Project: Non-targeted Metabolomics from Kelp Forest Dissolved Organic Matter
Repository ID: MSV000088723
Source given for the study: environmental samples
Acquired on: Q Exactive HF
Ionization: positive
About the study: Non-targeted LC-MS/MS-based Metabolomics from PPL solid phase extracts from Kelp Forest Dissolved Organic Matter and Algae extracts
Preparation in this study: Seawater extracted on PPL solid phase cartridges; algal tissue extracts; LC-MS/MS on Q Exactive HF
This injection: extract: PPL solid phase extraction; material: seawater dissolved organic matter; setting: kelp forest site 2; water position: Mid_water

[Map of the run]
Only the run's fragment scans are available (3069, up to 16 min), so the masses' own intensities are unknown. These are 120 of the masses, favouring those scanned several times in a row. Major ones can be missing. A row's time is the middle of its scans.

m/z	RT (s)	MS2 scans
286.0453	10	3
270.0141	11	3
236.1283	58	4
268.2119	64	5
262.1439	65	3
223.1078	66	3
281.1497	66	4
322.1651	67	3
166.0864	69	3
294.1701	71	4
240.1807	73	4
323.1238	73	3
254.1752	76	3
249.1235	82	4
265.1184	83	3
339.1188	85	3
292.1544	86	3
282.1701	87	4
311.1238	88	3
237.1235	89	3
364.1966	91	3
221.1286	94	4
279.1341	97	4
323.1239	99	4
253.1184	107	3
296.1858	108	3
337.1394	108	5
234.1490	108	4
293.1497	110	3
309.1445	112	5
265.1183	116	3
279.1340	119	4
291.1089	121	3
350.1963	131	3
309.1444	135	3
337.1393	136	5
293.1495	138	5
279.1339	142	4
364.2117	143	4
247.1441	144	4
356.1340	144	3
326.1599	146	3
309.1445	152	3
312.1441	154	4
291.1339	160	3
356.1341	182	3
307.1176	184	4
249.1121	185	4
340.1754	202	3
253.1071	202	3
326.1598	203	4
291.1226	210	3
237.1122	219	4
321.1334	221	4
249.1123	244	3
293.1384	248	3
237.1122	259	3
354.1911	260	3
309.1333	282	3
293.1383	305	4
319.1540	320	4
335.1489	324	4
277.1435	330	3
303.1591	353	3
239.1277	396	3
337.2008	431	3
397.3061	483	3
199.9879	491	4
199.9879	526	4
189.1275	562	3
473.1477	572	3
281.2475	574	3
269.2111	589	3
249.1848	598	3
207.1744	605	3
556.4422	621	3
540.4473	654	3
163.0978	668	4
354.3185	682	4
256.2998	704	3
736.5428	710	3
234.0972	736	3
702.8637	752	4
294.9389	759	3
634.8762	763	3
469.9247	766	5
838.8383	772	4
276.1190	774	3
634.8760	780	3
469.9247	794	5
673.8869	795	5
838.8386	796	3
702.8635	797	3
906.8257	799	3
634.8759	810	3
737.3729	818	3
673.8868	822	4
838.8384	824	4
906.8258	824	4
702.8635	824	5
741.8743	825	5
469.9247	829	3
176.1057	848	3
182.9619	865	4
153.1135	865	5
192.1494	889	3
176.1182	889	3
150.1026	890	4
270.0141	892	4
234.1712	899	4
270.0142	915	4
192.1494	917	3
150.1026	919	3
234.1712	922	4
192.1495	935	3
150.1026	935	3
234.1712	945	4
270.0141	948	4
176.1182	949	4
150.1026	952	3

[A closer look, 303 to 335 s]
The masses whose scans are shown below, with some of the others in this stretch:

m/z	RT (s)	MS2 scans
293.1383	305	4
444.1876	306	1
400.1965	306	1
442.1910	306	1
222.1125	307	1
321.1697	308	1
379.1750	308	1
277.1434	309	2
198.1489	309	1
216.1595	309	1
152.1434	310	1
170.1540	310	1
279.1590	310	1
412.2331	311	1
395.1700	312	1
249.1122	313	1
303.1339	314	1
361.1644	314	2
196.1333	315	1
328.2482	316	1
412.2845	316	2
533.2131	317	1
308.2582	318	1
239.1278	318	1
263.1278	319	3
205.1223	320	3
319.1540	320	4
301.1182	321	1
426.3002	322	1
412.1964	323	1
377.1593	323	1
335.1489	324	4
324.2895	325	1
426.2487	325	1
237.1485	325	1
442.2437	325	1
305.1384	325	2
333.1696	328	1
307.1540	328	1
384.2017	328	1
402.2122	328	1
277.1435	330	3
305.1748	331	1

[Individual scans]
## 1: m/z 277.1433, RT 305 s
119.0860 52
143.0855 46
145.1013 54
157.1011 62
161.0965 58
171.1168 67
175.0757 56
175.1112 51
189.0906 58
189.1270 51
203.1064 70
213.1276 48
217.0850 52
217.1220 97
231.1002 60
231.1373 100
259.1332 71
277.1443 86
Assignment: Ion formula C16H21O4+; adduct and structure open. (p = 1.00).
Peaks:
  m/z 277.1443 precursor
  m/z 259.1332 C16H19O3+ (H2O lost)
  m/z 217.1220 C14H17O2+ (C2H4O2 lost)
  m/z 213.1276 C15H17O+ (CH2O2 + H2O lost)
  m/z 203.1064 C13H15O2+ (C3H6O2 lost)
  m/z 189.1270 C13H17O+ (C3H4O3 lost)
  m/z 189.0906 C12H13O2+ (C4H8O2 lost)
  m/z 175.0757 C11H11O2+
  m/z 171.1168 C13H15+
  m/z 161.0965 C11H13O+
  m/z 157.1011 C12H13+
  m/z 145.1013 C11H13+
  m/z 143.0855 C11H11+
  m/z 119.0860 C9H11+

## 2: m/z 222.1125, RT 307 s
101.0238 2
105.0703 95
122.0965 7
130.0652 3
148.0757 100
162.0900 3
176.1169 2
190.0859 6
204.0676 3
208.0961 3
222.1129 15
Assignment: Ion C12H16NO3+, likely [M+H]+ of C12H15NO3; structure open. (p = 1.00).
Peaks:
  m/z 222.1129 precursor
  m/z 190.0859 C11H12NO2+ (CH4O lost)
  m/z 148.0757 C9H10NO+ (C3H6O2 lost)
  m/z 122.0965 C8H12N+
  m/z 105.0703 C8H9+
Possible structures for C12H15NO3 [M+H]+ (probability):
  methyl 3-oxo-3-(2-phenylethylamino)propanoate, COC(=O)CC(=O)NCCc1ccccc1 0.18
  O=C(O)CCC(=O)NCCc1ccccc1 0.04
  other 0.78

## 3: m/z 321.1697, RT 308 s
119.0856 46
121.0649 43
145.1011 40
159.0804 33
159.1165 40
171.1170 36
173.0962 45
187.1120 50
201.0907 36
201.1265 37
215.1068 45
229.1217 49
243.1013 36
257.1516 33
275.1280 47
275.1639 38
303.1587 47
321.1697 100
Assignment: Ion C18H25O5+, likely [M+H]+ of C18H24O5; structure open. (p = 0.72).
Peaks:
  m/z 321.1697 precursor
  m/z 275.1280 C16H19O4+ (C2H6O lost)
  m/z 243.1013 C15H15O3+
  m/z 215.1068 C14H15O2+
  m/z 201.0907 C13H13O2+
  m/z 187.1120 C13H15O+
  m/z 173.0962 C12H13O+
  m/z 171.1170 C13H15+
  m/z 159.1165 C12H15+
  m/z 159.0804 C11H11O+
  m/z 145.1011 C11H13+
  m/z 121.0649 C8H9O+
  m/z 119.0856 C9H11+

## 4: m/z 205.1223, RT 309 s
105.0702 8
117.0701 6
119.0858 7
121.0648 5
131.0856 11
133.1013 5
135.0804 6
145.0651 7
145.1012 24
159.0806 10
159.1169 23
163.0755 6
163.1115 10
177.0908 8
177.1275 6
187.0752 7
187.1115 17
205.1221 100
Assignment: Ion formula C13H17O2+; adduct and structure open. (p = 1.00).
Peaks:
  m/z 205.1221 precursor
  m/z 187.1115 C13H15O+ (H2O lost)
  m/z 177.1275 C12H17O+ (CO lost)
  m/z 177.0908 C11H13O2+ (C2H4 lost)
  m/z 163.1115 C11H15O+ (C2H2O lost)
  m/z 163.0755 C10H11O2+ (C3H6 lost)
  m/z 159.1169 C12H15+ (CH2O2 lost)
  m/z 159.0806 C11H11O+ (C2H6O lost)
  m/z 145.1012 C11H13+ (C2H4O2 lost)
  m/z 145.0651 C10H9O+ (C3H8O lost)
  m/z 135.0804 C9H11O+ (C4H6O lost)
  m/z 133.1013 C10H13+ (C3H4O2 lost)
  m/z 131.0856 C10H11+ (C3H6O2 lost)
  m/z 121.0648 C8H9O+ (C5H8O lost)
  m/z 119.0858 C9H11+ (C4H6O2 lost)
  m/z 117.0701 C9H9+ (C4H8O2 lost)
  m/z 105.0702 C8H9+

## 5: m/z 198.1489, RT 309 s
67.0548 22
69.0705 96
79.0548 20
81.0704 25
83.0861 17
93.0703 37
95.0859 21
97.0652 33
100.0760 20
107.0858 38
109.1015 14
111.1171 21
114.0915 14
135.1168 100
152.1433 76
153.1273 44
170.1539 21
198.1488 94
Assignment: Ion formula C11H20NO2+; adduct and structure open. (p = 1.00).
Peaks:
  m/z 198.1488 precursor
  m/z 170.1539 C10H20NO+ (CO lost)
  m/z 153.1273 C10H17O+ (CH3NO lost)
  m/z 152.1433 C10H18N+ (CH2O2 lost)
  m/z 135.1168 C10H15+ (CH5NO2 lost)
  m/z 114.0915 C6H12NO+ (C5H8O lost)
  m/z 111.1171 C8H15+ (C3H5NO2 lost)
  m/z 109.1015 C8H13+ (C3H7NO2 lost)
  m/z 107.0858 C8H11+ (C3H9NO2 lost)
  m/z 100.0760 C5H10NO+ (C6H10O lost)
  m/z 97.0652 C6H9O+
  m/z 95.0859 C7H11+
  m/z 93.0703 C7H9+
  m/z 83.0861 C6H11+
  m/z 81.0704 C6H9+
  m/z 79.0548 C6H7+
  m/z 69.0705 C5H9+
  m/z 67.0548 C5H7+
Possible structures (probability):
  azacyclododecane-2,12-dione, O=C1CCCCCCCCCC(=O)N1 as [M+H]+ 0.09
  11-amino-11-oxoundecanoic acid, NC(=O)CCCCCCCCCC(=O)O as [M+H-H2O]+ (in silico) 0.03
  other 0.88

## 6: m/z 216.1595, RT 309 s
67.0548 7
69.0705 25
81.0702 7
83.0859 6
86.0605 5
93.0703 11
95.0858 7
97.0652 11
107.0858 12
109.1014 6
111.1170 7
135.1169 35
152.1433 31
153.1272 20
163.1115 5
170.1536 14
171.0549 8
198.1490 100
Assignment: Ion C11H22NO3+, likely [M+H]+ of C11H21NO3; structure open. (p = 0.97).
Peaks:
  m/z 198.1490 C11H20NO2+ (H2O lost)
  m/z 170.1536 C10H20NO+ (CH2O2 lost)
  m/z 163.1115 C11H15O+ (2 H2O + NH3 lost)
  m/z 153.1272 C10H17O+ (CH5NO2 lost)
  m/z 152.1433 C10H18N+ (CH2O2 + H2O lost)
  m/z 135.1169 C10H15+
  m/z 111.1170 C8H15+
  m/z 109.1014 C8H13+
  m/z 107.0858 C8H11+
  m/z 97.0652 C6H9O+
  m/z 95.0858 C7H11+
  m/z 93.0703 C7H9+
  m/z 86.0605 C4H8NO+
  m/z 83.0859 C6H11+
  m/z 81.0702 C6H9+
  m/z 69.0705 C5H9+
  m/z 67.0548 C5H7+
Possible structures for C11H21NO3 [M+H]+ (probability):
  11-amino-11-oxoundecanoic acid, NC(=O)CCCCCCCCCC(=O)O (in silico) 0.19
  11-amino-2-oxoundecanoic acid, NCCCCCCCCCC(=O)C(=O)O 0.03
  other 0.78

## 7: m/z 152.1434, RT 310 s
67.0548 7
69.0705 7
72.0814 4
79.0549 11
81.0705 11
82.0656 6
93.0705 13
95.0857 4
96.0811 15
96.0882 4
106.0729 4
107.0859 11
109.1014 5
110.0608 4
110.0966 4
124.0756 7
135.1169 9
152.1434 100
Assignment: Ion formula C10H18N+; adduct and structure open. (p = 1.00).
Peaks:
  m/z 152.1434 precursor
  m/z 135.1169 C10H15+ (NH3 lost)
  m/z 110.0966 C7H12N+ (C3H6 lost)
  m/z 109.1014 C8H13+ (C2H5N lost)
  m/z 107.0859 C8H11+ (C2H7N lost)
  m/z 96.0811 C6H10N+ (C4H8 lost)
  m/z 95.0857 C7H11+ (C3H7N lost)
  m/z 93.0705 C7H9+ (C3H9N lost)
  m/z 82.0656 C5H8N+ (C5H10 lost)
  m/z 81.0705 C6H9+ (C4H9N lost)
  m/z 79.0549 C6H7+ (C4H11N lost)
  m/z 72.0814 C4H10N+ (C6H8 lost)
  m/z 69.0705 C5H9+ (C5H9N lost)
  m/z 67.0548 C5H7+ (C5H11N lost)

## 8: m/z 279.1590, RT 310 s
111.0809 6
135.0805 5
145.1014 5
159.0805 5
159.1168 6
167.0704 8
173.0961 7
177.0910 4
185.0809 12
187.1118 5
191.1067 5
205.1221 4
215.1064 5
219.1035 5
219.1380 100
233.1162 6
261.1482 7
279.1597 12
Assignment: Ion formula C16H23O4+; adduct and structure open. (p = 0.99).
Peaks:
  m/z 279.1597 precursor
  m/z 219.1380 C14H19O2+ (C2H4O2 lost)
  m/z 215.1064 C14H15O2+
  m/z 205.1221 C13H17O2+ (C3H6O2 lost)
  m/z 191.1067 C12H15O2+ (C4H8O2 lost)
  m/z 187.1118 C13H15O+ (C3H8O3 lost)
  m/z 185.0809 C9H13O4+ (C7H10 lost)
  m/z 177.0910 C11H13O2+
  m/z 173.0961 C12H13O+
  m/z 167.0704 C9H11O3+
  m/z 159.1168 C12H15+
  m/z 159.0805 C11H11O+
  m/z 145.1014 C11H13+
  m/z 135.0805 C9H11O+
  m/z 111.0809 C7H11O+

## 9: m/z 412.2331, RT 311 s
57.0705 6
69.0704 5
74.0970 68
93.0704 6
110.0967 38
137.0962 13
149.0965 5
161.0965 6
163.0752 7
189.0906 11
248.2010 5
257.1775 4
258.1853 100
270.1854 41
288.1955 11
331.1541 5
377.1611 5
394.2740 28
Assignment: Tentative composition C21H34NO7+. A better scan would help confirm this. (p = 0.79).
Peaks:
  m/z 331.1541 C19H23O5+
  m/z 270.1854 C18H24NO+
  m/z 258.1853 C17H24NO+
  m/z 248.2010 C16H26NO+
  m/z 189.0906 C12H13O2+
  m/z 163.0752 C10H11O2+
  m/z 161.0965 C11H13O+
  m/z 149.0965 C10H13O+
  m/z 137.0962 C9H13O+
  m/z 110.0967 C7H12N+
  m/z 93.0704 C7H9+
  m/z 74.0970 C4H12N+
  m/z 69.0704 C5H9+
  m/z 57.0705 C4H9+

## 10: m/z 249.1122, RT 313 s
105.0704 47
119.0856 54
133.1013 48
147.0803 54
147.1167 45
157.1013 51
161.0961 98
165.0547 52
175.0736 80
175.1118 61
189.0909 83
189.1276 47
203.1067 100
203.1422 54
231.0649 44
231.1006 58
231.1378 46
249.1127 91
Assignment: Ion formula C14H17O4+; adduct and structure open. (p = 0.99).
Peaks:
  m/z 249.1127 precursor
  m/z 203.1067 C13H15O2+ (CH2O2 lost)
  m/z 189.0909 C12H13O2+ (C2H4O2 lost)
  m/z 175.1118 C12H15O+ (C2H2O3 lost)
  m/z 165.0547 C9H9O3+ (C5H8O lost)
  m/z 161.0961 C11H13O+ (C3H4O3 lost)
  m/z 157.1013 C12H13+ (C2H4O4 lost)
  m/z 147.1167 C11H15+
  m/z 147.0803 C10H11O+
  m/z 133.1013 C10H13+
  m/z 119.0856 C9H11+
  m/z 105.0704 C8H9+

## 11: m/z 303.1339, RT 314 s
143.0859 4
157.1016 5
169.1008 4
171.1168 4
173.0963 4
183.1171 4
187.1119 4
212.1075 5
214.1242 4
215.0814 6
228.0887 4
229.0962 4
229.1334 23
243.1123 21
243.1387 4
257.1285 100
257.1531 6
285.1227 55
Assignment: Ion C16H19N2O4+, likely [M+H]+ of C16H18N2O4; structure open. (p = 0.93).
Peaks:
  m/z 257.1285 C15H17N2O2+ (CH2O2 lost)
  m/z 229.1334 C14H17N2O+ (C2H2O3 lost)
  m/z 215.0814 C12H11N2O2+ (C4H8O2 lost)
  m/z 214.1242 C14H16NO+ (C2H3NO3 lost)
  m/z 212.1075 C14H14NO+ (C2H5NO3 lost)
  m/z 187.1119 C13H15O+
  m/z 183.1171 C14H15+
  m/z 173.0963 C12H13O+
  m/z 171.1168 C13H15+
  m/z 169.1008 C13H13+
  m/z 157.1016 C12H13+
  m/z 143.0859 C11H11+
Possible structures for C16H18N2O4 [M+H]+ (probability):
  C=CC1=C(C)C(=CC2=C(C)C(CCC(=O)O)C(=O)N2)NC1=O 0.10
  C=CC1=C(C)C(=O)NC1=CC1=C(C)C(CCC(=O)O)C(=O)N1 0.05
  other 0.85

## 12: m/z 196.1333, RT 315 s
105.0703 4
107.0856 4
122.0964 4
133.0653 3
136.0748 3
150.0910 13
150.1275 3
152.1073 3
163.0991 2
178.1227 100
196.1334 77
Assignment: Ion formula C11H18NO2+; adduct and structure open. (p = 1.00).
Peaks:
  m/z 196.1334 precursor
  m/z 178.1227 C11H16NO+ (H2O lost)
  m/z 150.0910 C9H12NO+ (C2H6O lost)
  m/z 122.0964 C8H12N+ (C3H6O2 lost)

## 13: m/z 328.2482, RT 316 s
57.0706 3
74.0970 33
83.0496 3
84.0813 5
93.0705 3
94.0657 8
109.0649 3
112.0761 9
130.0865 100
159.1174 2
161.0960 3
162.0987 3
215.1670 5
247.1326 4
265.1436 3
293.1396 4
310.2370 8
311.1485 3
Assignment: Ion formula C18H34NO4+; adduct and structure open. (p = 0.97).
Peaks:
  m/z 130.0865 C6H12NO2+
  m/z 112.0761 C6H10NO+
  m/z 94.0657 C6H8N+
  m/z 84.0813 C5H10N+
  m/z 74.0970 C4H12N+

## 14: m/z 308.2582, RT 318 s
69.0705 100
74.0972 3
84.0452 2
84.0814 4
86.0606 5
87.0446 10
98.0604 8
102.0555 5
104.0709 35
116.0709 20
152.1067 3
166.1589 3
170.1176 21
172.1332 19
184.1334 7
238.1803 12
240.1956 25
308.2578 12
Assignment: Ion formula C19H34NO2+; adduct and structure open. (p = 1.00).
Peaks:
  m/z 308.2578 precursor
  m/z 240.1956 C14H26NO2+ (C5H8 lost)
  m/z 238.1803 C14H24NO2+ (C5H10 lost)
  m/z 184.1334 C10H18NO2+
  m/z 172.1332 C9H18NO2+
  m/z 170.1176 C9H16NO2+
  m/z 116.0709 C5H10NO2+
  m/z 104.0709 C4H10NO2+
  m/z 102.0555 C4H8NO2+
  m/z 98.0604 C5H8NO+
  m/z 87.0446 C4H7O2+
  m/z 86.0606 C4H8NO+
  m/z 84.0814 C5H10N+
  m/z 69.0705 C5H9+

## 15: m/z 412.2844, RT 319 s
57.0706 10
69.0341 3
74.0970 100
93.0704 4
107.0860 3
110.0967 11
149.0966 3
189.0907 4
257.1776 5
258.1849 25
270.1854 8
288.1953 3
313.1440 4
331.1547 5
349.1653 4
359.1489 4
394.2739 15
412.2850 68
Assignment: Ion formula C26H38NO3+; adduct and structure open. (p = 0.99).
Peaks:
  m/z 412.2850 precursor
  m/z 270.1854 C18H24NO+
  m/z 110.0967 C7H12N+
  m/z 74.0970 C4H12N+
  m/z 57.0706 C4H9+

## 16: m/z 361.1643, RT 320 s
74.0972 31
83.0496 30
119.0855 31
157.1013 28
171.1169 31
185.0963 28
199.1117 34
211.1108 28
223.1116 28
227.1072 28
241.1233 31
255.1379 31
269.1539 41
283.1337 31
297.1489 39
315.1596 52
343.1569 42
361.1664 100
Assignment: Ion formula C20H25O6+; adduct and structure open. (p = 1.00).
Peaks:
  m/z 361.1664 precursor
  m/z 315.1596 C19H23O4+ (CH2O2 lost)
  m/z 297.1489 C19H21O3+ (CH2O2 + H2O lost)
  m/z 283.1337 C18H19O3+ (C2H6O3 lost)
  m/z 269.1539 C18H21O2+ (C2H4O4 lost)
  m/z 255.1379 C17H19O2+
  m/z 241.1233 C16H17O2+
  m/z 227.1072 C15H15O2+
  m/z 223.1116 C16H15O+
  m/z 199.1117 C14H15O+
  m/z 185.0963 C13H13O+
  m/z 171.1169 C13H15+
  m/z 157.1013 C12H13+
  m/z 119.0855 C9H11+
  m/z 83.0496 C5H7O+

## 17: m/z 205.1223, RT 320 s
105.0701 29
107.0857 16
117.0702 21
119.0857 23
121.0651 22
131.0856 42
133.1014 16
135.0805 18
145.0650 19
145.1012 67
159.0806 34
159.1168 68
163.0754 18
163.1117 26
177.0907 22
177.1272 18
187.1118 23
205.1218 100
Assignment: Ion formula C13H17O2+; adduct and structure open. (p = 1.00).
Peaks:
  m/z 205.1218 precursor
  m/z 187.1118 C13H15O+ (H2O lost)
  m/z 177.1272 C12H17O+ (CO lost)
  m/z 177.0907 C11H13O2+ (C2H4 lost)
  m/z 163.1117 C11H15O+ (C2H2O lost)
  m/z 163.0754 C10H11O2+ (C3H6 lost)
  m/z 159.1168 C12H15+ (CH2O2 lost)
  m/z 159.0806 C11H11O+ (C2H6O lost)
  m/z 145.1012 C11H13+ (C2H4O2 lost)
  m/z 145.0650 C10H9O+ (C3H8O lost)
  m/z 135.0805 C9H11O+ (C4H6O lost)
  m/z 133.1014 C10H13+ (C3H4O2 lost)
  m/z 131.0856 C10H11+ (C3H6O2 lost)
  m/z 121.0651 C8H9O+ (C5H8O lost)
  m/z 119.0857 C9H11+ (C4H6O2 lost)
  m/z 117.0702 C9H9+ (C4H8O2 lost)
  m/z 107.0857 C8H11+ (C5H6O2 lost)
  m/z 105.0701 C8H9+

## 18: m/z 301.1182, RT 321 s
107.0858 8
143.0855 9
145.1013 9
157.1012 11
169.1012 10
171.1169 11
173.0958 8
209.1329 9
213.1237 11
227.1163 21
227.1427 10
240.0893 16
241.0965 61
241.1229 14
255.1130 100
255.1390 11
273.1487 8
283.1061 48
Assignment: Ion C16H17N2O4+, likely [M+H]+ of C16H16N2O4; structure open.

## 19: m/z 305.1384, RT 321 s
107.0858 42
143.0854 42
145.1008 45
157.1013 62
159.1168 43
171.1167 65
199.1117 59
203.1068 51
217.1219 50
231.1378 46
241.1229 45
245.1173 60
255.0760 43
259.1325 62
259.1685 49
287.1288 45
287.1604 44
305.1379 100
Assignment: Ion formula C17H21O5+; adduct and structure open. (p = 1.00).
Peaks:
  m/z 305.1379 precursor
  m/z 287.1288 C17H19O4+ (H2O lost)
  m/z 245.1173 C15H17O3+ (C2H4O2 lost)
  m/z 241.1229 C16H17O2+ (CH2O2 + H2O lost)
  m/z 231.1378 C15H19O2+ (C2H2O3 lost)
  m/z 217.1219 C14H17O2+ (C3H4O3 lost)
  m/z 203.1068 C13H15O2+
  m/z 199.1117 C14H15O+
  m/z 171.1167 C13H15+
  m/z 159.1168 C12H15+
  m/z 157.1013 C12H13+
  m/z 145.1008 C11H13+
  m/z 143.0854 C11H11+
  m/z 107.0858 C8H11+

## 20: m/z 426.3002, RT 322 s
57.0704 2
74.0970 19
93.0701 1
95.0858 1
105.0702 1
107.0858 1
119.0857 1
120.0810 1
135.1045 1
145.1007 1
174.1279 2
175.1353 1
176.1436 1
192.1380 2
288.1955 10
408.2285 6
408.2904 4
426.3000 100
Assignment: Ion formula C27H40NO3+; adduct and structure open. (p = 0.99).
Peaks:
  m/z 426.3000 precursor
  m/z 408.2904 C27H38NO2+ (H2O lost)
  m/z 192.1380 C12H18NO+
  m/z 176.1436 C12H18N+
  m/z 174.1279 C12H16N+
  m/z 145.1007 C11H13+
  m/z 120.0810 C8H10N+
  m/z 119.0857 C9H11+
  m/z 107.0858 C8H11+
  m/z 105.0702 C8H9+
  m/z 95.0858 C7H11+
  m/z 93.0701 C7H9+
  m/z 74.0970 C4H12N+
  m/z 57.0704 C4H9+

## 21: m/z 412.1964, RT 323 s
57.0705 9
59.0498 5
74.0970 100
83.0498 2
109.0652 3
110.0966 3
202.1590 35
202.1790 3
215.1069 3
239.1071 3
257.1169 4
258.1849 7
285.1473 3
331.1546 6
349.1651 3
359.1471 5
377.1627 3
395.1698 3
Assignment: Ion formula C20H30NO8+; adduct and structure open. (p = 0.98).
Peaks:
  m/z 331.1546 C19H23O5+
  m/z 202.1590 C14H20N+
  m/z 59.0498 C3H7O+
  m/z 57.0705 C4H9+

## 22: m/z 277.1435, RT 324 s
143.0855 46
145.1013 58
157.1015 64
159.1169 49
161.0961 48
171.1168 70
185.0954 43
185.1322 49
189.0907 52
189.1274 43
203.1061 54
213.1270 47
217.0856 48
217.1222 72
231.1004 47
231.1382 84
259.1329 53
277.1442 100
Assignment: Ion formula C16H21O4+; adduct and structure open. (p = 0.99).
Peaks:
  m/z 277.1442 precursor
  m/z 259.1329 C16H19O3+ (H2O lost)
  m/z 231.1382 C15H19O2+ (CH2O2 lost)
  m/z 217.1222 C14H17O2+ (C2H4O2 lost)
  m/z 217.0856 C13H13O3+ (C3H8O lost)
  m/z 213.1270 C15H17O+ (CH2O2 + H2O lost)
  m/z 189.1274 C13H17O+ (C3H4O3 lost)
  m/z 189.0907 C12H13O2+ (C4H8O2 lost)
  m/z 185.1322 C14H17+ (C2H4O4 lost)
  m/z 171.1168 C13H15+
  m/z 161.0961 C11H13O+
  m/z 159.1169 C12H15+
  m/z 157.1015 C12H13+
  m/z 145.1013 C11H13+
  m/z 143.0855 C11H11+

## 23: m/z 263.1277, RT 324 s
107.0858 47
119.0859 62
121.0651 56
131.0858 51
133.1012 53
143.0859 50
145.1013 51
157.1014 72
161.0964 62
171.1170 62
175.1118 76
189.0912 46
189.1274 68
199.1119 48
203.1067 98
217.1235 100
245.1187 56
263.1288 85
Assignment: Level 3: related to the [M+H]+ ion of Terrecyclic Acid, C=C1C(=O)CC2C3CCC(C(=O)O)C12CC3(C)C, with +O -H2 (+13.9793 Da). 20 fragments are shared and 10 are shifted. So [M+H]+ of C15H18O4. The link is tentative.
Peaks:
  m/z 263.1288 precursor
  m/z 245.1187 C15H17O3+ (H2O lost)
  m/z 217.1235 C14H17O2+ (CH2O2 lost)
  m/z 203.1067 C13H15O2+ (C2H4O2 lost)
  m/z 199.1119 C14H15O+ (CH2O2 + H2O lost)
  m/z 189.1274 C13H17O+ (C2H2O3 lost)
  m/z 189.0912 C12H13O2+ (C3H6O2 lost)
  m/z 175.1118 C12H15O+ (C3H4O3 lost)
  m/z 171.1170 C13H15+ (C2H4O4 lost)
  m/z 161.0964 C11H13O+
  m/z 157.1014 C12H13+
  m/z 145.1013 C11H13+
  m/z 143.0859 C11H11+
  m/z 133.1012 C10H13+
  m/z 131.0858 C10H11+
  m/z 121.0651 C8H9O+
  m/z 119.0859 C9H11+
  m/z 107.0858 C8H11+

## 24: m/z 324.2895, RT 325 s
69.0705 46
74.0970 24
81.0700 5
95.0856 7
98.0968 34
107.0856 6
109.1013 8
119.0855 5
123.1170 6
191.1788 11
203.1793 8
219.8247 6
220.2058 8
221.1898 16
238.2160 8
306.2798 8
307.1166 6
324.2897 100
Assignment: Ion C20H38NO2+, likely [M+H]+ of C20H37NO2; structure open. (p = 0.83).
Peaks:
  m/z 324.2897 precursor
  m/z 306.2798 C20H36NO+ (H2O lost)
  m/z 221.1898 C15H25O+
  m/z 220.2058 C15H26N+
  m/z 123.1170 C9H15+
  m/z 119.0855 C9H11+
  m/z 109.1013 C8H13+
  m/z 107.0856 C8H11+
  m/z 98.0968 C6H12N+
  m/z 95.0856 C7H11+
  m/z 81.0700 C6H9+
  m/z 74.0970 C4H12N+
  m/z 69.0705 C5H9+

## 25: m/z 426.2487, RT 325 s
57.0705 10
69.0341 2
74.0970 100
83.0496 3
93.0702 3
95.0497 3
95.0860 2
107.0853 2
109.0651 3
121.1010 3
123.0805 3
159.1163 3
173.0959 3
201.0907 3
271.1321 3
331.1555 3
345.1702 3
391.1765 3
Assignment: Fragments with one fitting formula: 74.0970 C4H12N+. Tentative formulas, best first: C22H36NO7+ 0.60. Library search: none.

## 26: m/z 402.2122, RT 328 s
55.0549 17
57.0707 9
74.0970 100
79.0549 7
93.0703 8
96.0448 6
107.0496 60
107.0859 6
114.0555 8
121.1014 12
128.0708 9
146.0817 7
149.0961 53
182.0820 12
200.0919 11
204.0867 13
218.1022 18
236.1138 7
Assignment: Ion C19H32NO8+, likely [M+H]+ of C19H31NO8; structure open. (p = 0.93).
Peaks:
  m/z 236.1138 C9H18NO6+
  m/z 218.1022 C9H16NO5+
  m/z 204.0867 C8H14NO5+
  m/z 200.0919 C9H14NO4+
  m/z 182.0820 C9H12NO3+
  m/z 149.0961 C10H13O+
  m/z 146.0817 C6H12NO3+
  m/z 128.0708 C6H10NO2+
  m/z 121.1014 C9H13+
  m/z 114.0555 C5H8NO2+
  m/z 107.0859 C8H11+
  m/z 107.0496 C7H7O+
  m/z 96.0448 C5H6NO+
  m/z 93.0703 C7H9+
  m/z 79.0549 C6H7+
  m/z 74.0970 C4H12N+
  m/z 57.0707 C4H9+
  m/z 55.0549 C4H7+

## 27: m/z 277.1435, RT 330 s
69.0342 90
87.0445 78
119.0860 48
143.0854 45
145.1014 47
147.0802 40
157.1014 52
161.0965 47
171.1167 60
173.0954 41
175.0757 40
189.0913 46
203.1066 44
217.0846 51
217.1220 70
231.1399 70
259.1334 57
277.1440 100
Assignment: Ion formula C16H21O4+; adduct and structure open. (p = 0.99).
Peaks:
  m/z 277.1440 precursor
  m/z 259.1334 C16H19O3+ (H2O lost)
  m/z 217.1220 C14H17O2+ (C2H4O2 lost)
  m/z 203.1066 C13H15O2+ (C3H6O2 lost)
  m/z 189.0913 C12H13O2+ (C4H8O2 lost)
  m/z 175.0757 C11H11O2+
  m/z 171.1167 C13H15+
  m/z 161.0965 C11H13O+
  m/z 157.1014 C12H13+
  m/z 147.0802 C10H11O+
  m/z 145.1014 C11H13+
  m/z 143.0854 C11H11+
  m/z 119.0860 C9H11+
  m/z 87.0445 C4H7O2+
  m/z 69.0342 C4H5O+

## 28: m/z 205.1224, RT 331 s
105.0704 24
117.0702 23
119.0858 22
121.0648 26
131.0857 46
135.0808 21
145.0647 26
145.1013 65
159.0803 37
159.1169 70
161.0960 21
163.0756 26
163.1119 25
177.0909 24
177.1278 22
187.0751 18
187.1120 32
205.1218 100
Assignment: Ion formula C13H17O2+; adduct and structure open. (p = 1.00).
Peaks:
  m/z 205.1218 precursor
  m/z 187.1120 C13H15O+ (H2O lost)
  m/z 177.1278 C12H17O+ (CO lost)
  m/z 177.0909 C11H13O2+ (C2H4 lost)
  m/z 163.1119 C11H15O+ (C2H2O lost)
  m/z 163.0756 C10H11O2+ (C3H6 lost)
  m/z 161.0960 C11H13O+ (C2H4O lost)
  m/z 159.1169 C12H15+ (CH2O2 lost)
  m/z 159.0803 C11H11O+ (C2H6O lost)
  m/z 145.1013 C11H13+ (C2H4O2 lost)
  m/z 145.0647 C10H9O+ (C3H8O lost)
  m/z 135.0808 C9H11O+ (C4H6O lost)
  m/z 131.0857 C10H11+ (C3H6O2 lost)
  m/z 121.0648 C8H9O+ (C5H8O lost)
  m/z 119.0858 C9H11+ (C4H6O2 lost)
  m/z 117.0702 C9H9+ (C4H8O2 lost)
  m/z 105.0704 C8H9+

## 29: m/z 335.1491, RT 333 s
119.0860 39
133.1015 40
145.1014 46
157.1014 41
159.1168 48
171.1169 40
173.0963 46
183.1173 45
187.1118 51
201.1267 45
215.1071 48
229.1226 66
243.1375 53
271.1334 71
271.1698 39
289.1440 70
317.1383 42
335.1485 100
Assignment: Ion formula C18H23O6+; adduct and structure open. (p = 0.99).
Peaks:
  m/z 335.1485 precursor
  m/z 317.1383 C18H21O5+ (H2O lost)
  m/z 289.1440 C17H21O4+ (CH2O2 lost)
  m/z 271.1334 C17H19O3+ (CH2O2 + H2O lost)
  m/z 229.1226 C15H17O2+
  m/z 215.1071 C14H15O2+
  m/z 187.1118 C13H15O+
  m/z 183.1173 C14H15+
  m/z 173.0963 C12H13O+
  m/z 171.1169 C13H15+
  m/z 159.1168 C12H15+
  m/z 157.1014 C12H13+
  m/z 145.1014 C11H13+
  m/z 133.1015 C10H13+
  m/z 119.0860 C9H11+

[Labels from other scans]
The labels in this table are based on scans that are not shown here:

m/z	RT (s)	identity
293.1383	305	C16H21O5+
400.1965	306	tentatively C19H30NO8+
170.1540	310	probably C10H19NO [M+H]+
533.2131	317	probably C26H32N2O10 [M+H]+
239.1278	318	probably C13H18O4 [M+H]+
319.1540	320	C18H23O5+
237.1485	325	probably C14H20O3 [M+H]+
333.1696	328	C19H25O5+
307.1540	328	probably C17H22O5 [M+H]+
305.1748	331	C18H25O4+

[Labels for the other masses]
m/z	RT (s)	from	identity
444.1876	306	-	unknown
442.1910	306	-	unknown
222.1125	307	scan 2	probably C12H15NO3 [M+H]+
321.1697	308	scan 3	probably C18H24O5 [M+H]+
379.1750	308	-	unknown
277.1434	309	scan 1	C16H21O4+
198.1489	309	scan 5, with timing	probably [M+H-H2O]+ of the molecule that gives 216.1595 (C11H21NO3)
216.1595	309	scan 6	probably C11H21NO3 [M+H]+
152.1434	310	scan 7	C10H18N+
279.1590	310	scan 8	C16H23O4+
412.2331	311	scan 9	tentatively C21H34NO7+
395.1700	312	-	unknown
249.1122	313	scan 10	C14H17O4+
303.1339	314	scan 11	probably C16H18N2O4 [M+H]+
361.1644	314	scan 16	C20H25O6+
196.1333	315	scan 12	C11H18NO2+
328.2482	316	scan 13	C18H34NO4+
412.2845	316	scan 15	C26H38NO3+
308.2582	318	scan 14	C19H34NO2+
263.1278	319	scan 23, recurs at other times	probably C15H18O4 [M+H]+ (perhaps background, or a peak's tail)
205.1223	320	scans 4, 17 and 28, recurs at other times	C13H17O2+ (perhaps background, or a peak's tail)
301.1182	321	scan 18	probably C16H16N2O4 [M+H]+
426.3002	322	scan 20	C27H40NO3+
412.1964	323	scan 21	C20H30NO8+
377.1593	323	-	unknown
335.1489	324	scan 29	C18H23O6+
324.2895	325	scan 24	probably C20H37NO2 [M+H]+
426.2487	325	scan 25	unknown
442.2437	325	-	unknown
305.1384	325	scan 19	C17H21O5+
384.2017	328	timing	probably [M+H-H2O]+ of the molecule that gives 402.2122 (C19H31NO8)
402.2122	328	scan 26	probably C19H31NO8 [M+H]+
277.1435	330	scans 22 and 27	C16H21O4+

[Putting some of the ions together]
- At 309 s, 2 masses probably come from one molecule, C11H21NO3: 216.1595 [M+H]+ and 198.1489 [M+H-H2O]+.
- At 328 s, 2 masses probably come from one molecule, C19H31NO8: 402.2122 [M+H]+ and 384.2017 [M+H-H2O]+.